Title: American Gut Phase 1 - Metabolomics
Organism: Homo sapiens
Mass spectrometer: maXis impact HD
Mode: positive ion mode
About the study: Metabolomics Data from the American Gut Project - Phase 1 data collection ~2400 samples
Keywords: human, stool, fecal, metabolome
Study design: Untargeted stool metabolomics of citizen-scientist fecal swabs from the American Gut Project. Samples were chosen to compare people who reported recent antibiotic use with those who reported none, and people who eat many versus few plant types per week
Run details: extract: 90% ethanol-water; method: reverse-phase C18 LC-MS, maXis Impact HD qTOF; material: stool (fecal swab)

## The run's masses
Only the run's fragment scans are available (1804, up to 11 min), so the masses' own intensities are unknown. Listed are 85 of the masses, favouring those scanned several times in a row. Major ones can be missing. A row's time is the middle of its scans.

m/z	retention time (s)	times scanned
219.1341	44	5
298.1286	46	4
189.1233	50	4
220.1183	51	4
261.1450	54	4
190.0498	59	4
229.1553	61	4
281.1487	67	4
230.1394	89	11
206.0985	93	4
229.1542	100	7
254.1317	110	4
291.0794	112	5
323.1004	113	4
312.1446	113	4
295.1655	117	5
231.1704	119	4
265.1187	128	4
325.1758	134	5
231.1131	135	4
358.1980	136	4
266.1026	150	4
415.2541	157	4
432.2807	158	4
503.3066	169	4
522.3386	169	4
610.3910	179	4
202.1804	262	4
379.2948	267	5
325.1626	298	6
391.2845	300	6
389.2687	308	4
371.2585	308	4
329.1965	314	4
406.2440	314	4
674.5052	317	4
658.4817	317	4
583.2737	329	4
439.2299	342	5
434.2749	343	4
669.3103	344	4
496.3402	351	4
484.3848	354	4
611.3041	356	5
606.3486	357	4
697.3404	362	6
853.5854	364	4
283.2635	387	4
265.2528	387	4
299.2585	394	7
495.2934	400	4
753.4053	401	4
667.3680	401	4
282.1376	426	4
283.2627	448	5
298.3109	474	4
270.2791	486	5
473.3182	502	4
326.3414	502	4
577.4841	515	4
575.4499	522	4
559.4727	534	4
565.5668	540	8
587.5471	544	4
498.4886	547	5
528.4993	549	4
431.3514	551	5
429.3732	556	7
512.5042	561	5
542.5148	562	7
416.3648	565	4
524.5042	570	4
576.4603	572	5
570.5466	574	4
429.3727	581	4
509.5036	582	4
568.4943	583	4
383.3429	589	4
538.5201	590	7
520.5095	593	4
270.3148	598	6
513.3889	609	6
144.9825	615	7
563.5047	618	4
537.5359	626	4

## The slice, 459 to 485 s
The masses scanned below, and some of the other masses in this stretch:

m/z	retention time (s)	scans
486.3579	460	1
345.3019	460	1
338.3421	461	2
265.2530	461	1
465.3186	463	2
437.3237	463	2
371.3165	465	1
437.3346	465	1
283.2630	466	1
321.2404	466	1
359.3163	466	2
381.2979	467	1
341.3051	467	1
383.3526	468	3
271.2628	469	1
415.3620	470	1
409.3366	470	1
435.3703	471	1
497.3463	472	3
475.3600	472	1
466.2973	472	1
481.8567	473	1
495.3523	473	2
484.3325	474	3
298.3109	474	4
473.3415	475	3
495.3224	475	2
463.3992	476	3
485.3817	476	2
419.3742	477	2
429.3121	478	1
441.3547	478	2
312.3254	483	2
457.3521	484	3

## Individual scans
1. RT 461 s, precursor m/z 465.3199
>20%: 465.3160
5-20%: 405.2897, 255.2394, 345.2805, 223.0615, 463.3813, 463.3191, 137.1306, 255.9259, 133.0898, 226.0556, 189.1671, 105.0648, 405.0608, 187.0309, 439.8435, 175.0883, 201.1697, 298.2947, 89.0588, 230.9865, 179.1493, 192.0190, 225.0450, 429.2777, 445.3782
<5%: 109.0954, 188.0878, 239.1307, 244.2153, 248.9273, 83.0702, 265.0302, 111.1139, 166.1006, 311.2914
Fragments with one fitting formula: 105.0648 C3H9N2O2+, 89.0588 C4H9O2+. Formula: undetermined. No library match.

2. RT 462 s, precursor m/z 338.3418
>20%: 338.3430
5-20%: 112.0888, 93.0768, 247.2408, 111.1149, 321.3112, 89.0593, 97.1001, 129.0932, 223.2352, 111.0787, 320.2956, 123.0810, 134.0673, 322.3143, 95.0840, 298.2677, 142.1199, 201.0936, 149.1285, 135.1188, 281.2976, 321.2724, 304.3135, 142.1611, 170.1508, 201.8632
Best ion formula, uncertain: C22H44NO+.

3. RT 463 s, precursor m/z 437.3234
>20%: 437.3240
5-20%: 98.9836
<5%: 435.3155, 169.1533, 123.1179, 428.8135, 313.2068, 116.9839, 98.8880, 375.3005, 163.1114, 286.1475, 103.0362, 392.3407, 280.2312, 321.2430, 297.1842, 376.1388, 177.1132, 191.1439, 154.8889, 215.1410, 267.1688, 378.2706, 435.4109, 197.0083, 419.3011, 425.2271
Best ion formula, uncertain: C24H46NaO5+. Another ion of the same compound would help confirm this.
Peak assignments:
- m/z 163.1114 C11H15O+
- m/z 437.3240 precursor

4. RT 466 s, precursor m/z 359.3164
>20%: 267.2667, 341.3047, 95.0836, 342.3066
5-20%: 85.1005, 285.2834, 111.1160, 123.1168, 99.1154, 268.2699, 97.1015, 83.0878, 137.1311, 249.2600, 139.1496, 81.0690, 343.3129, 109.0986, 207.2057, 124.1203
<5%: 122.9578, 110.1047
A weak lead: MG 18:0, C21H42O4, [M+H]+. This scan alone may not settle the call.
Peak assignments:
- m/z 81.0690 C6H9+
- m/z 85.1005 C6H13+
- m/z 97.1015 C7H13+
- m/z 111.1160 C8H15+
- m/z 123.1168 C9H15+
- m/z 267.2667 C18H35O+ (loss of C3H8O3)
- m/z 341.3047 C21H41O3+ (loss of H2O)

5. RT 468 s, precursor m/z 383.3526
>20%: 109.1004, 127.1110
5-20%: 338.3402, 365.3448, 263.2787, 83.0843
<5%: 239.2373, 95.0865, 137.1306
Likely formula C24H46O3 ([M+H]+, ion C24H47O3+). This scan alone may not settle the call.
Peak assignments:
- m/z 109.1004 C8H13+
- m/z 127.1110 C8H15O+
- m/z 239.2373 C16H31O+

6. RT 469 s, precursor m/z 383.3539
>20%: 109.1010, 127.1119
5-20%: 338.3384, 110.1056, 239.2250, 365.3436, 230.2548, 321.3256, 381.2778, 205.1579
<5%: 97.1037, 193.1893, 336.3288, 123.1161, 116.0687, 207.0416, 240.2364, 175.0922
Best ion formula, uncertain: C24H47O3+.
Peak assignments:
- m/z 109.1010 C8H13+
- m/z 123.1161 C9H15+
- m/z 127.1119 C8H15O+
- m/z 205.1579 C14H21O+

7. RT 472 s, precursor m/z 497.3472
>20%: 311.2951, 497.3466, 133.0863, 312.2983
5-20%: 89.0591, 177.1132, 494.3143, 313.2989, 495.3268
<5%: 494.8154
Best ion formula, uncertain: C26H50NaO7+.
Peak assignments:
- m/z 311.2951 C20H39O2+
- m/z 497.3466 precursor

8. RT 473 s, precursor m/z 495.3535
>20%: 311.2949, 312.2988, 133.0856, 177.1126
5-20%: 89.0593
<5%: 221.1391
Best ion formula, uncertain: C24H52N2O6P+. This scan alone may not settle the call.
Peak assignments:
- m/z 311.2949 C20H39O2+

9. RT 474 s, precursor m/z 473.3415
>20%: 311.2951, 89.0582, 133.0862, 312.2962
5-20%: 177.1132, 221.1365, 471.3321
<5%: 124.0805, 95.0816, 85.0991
Best ion formula, uncertain: C31H46NaO2+. This scan alone may not settle the call.

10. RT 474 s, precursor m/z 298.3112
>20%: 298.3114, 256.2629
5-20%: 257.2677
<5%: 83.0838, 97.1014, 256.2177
Likely formula C19H39NO ([M+H]+, ion C19H40NO+). This scan alone may not settle the call.
Peak assignments:
- m/z 97.1014 C7H13+
- m/z 256.2629 C16H34NO+ (loss of C3H6)
- m/z 298.3114 precursor
Possible structures for C19H39NO [M+H]+ (probability):
- Hexadecanoic acid propylamide, CCCCCCCCCCCCCCCC(=O)NCCC 0.20
- N,N-dimethylheptadecanamide, CCCCCCCCCCCCCCCCC(=O)N(C)C 0.10
- not listed 0.70

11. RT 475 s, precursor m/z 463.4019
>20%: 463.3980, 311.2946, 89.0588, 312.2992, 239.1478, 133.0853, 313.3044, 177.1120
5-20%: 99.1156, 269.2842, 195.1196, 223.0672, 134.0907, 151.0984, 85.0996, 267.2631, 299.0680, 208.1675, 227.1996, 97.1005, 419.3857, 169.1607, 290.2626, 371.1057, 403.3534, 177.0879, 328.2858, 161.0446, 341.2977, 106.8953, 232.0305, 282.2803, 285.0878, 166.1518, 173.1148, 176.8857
Likely formula C26H54O6 ([M+H]+, ion C26H55O6+).

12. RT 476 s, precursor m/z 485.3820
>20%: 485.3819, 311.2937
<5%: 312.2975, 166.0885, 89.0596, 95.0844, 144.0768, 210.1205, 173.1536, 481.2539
Comes out with scan 11, and the two masses fit one molecule, C26H54O6, as [M+H]+ there and [M+Na]+ here. Without that clue: Best ion formula, uncertain: C28H53O6+. This scan alone may not settle the call.
Peak assignments:
- m/z 95.0844 C7H11+
- m/z 173.1536 C10H21O2+
- m/z 311.2937 C20H39O2+
- m/z 485.3819 precursor
Possible structures for C28H52O6 [M+H]+ (probability):
- C=C(C)C(=O)OCCOCCOCCOC(=O)CCCCCCCCCCCCCCCCC 0.15
- not listed 0.85

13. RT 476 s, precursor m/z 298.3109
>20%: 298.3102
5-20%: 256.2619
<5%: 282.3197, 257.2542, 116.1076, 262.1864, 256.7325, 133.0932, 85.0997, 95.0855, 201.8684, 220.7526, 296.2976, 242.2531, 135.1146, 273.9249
Likely formula C19H39NO ([M+H]+, ion C19H40NO+). This scan alone may not settle the call.
Peak assignments:
- m/z 95.0855 C7H11+
- m/z 116.1076 C6H14NO+
- m/z 256.2619 C16H34NO+ (loss of C3H6)
- m/z 298.3102 precursor
Possible structures for C19H39NO [M+H]+ (probability):
- Hexadecanoic acid propylamide, CCCCCCCCCCCCCCCC(=O)NCCC 0.37
- not listed 0.63

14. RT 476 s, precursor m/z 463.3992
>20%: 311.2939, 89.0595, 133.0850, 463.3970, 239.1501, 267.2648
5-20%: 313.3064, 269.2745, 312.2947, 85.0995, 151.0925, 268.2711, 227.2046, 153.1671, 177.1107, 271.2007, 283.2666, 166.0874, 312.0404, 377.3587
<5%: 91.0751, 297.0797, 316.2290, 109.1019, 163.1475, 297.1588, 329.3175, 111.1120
Composition C26H55O6+; not identified further. This scan alone may not settle the call. Much of the strong signal is not assigned to this ion.

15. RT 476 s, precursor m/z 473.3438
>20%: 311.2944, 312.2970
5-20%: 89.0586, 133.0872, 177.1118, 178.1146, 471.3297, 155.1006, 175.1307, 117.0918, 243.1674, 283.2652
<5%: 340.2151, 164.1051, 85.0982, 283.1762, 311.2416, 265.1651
Best ion formula, uncertain: C26H49O7+. This scan alone may not settle the call.
Peak assignments:
- m/z 265.1651 C12H25O6+
- m/z 283.1762 C12H27O7+
- m/z 311.2944 C20H39O2+
Possible structures for C26H48O7 [M+H]+ (probability):
- 2,2-dicyclohexyl-1,4,7,10,13,16,19-heptaoxacyclohenicosane, C1CCC(C2(C3CCCCC3)COCCOCCOCCOCCOCCOCCO2)CC1 0.20
- not listed 0.80

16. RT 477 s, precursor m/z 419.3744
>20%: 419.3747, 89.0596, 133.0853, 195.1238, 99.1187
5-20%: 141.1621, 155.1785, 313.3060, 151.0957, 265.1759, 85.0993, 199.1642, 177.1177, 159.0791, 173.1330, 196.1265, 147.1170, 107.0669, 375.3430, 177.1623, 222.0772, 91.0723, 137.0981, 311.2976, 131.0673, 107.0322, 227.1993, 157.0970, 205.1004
Best ion formula, uncertain: C24H51O5+.
Peak assignments:
- m/z 147.1170 C11H15+
- m/z 151.0957 C6H15O4+
- m/z 155.1785 C11H23+
- m/z 173.1330 C13H17+
- m/z 177.1623 C13H21+
- m/z 227.1993 C14H27O2+
- m/z 419.3747 precursor
Possible structures for C24H50O5 [M+H]+ (probability):
- 2-[2-[2-(2-hexadecoxyethoxy)ethoxy]ethoxy]ethanol, CCCCCCCCCCCCCCCCOCCOCCOCCOCCO 0.38
- not listed 0.62

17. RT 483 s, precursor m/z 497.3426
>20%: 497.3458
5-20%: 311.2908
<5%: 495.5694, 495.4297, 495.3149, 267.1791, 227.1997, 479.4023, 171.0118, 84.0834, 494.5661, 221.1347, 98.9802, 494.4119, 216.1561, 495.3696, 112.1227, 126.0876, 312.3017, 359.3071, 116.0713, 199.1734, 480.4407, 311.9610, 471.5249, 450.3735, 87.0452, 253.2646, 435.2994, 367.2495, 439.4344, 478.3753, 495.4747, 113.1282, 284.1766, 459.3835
Best ion formula, uncertain: C26H50NaO7+. Another ion of the same compound would help confirm this.

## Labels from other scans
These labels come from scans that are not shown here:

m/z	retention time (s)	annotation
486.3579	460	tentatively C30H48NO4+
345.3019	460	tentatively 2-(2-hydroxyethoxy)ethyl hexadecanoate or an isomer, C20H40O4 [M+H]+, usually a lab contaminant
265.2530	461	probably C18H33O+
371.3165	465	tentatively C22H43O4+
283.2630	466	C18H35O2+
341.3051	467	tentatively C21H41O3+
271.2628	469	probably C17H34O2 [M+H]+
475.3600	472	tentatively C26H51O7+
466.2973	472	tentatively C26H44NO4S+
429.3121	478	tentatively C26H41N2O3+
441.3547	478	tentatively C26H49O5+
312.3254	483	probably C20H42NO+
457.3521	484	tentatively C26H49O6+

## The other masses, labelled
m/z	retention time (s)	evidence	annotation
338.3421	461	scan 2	tentatively C22H44NO+
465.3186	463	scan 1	unlabelled
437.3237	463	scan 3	tentatively C24H46NaO5+
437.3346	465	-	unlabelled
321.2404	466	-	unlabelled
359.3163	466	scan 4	tentatively MG 18:0, C21H42O4 [M+H]+
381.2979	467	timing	probably [M+Na]+ of the molecule that gives 359.3163 (tentatively MG 18:0)
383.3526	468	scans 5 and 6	probably C24H46O3 [M+H]+
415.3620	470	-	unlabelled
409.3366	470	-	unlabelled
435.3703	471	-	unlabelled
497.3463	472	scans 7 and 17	tentatively C26H50NaO7+
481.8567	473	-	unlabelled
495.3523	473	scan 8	tentatively C24H52N2O6P+
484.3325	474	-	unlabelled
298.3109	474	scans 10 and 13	probably C19H39NO [M+H]+
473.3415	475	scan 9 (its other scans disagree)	tentatively C31H46NaO2+
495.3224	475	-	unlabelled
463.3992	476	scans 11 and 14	probably C26H54O6 [M+H]+
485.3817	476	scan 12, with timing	tentatively C28H53O6+, though it may just be [M+Na]+ of the molecule that gives 463.3992 (C26H54O6)
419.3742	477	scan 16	tentatively C24H51O5+

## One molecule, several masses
- At 466 s, 2 masses probably come from one molecule, tentatively MG 18:0 (C21H42O4): 359.3163 [M+H]+ and 381.2979 [M+Na]+.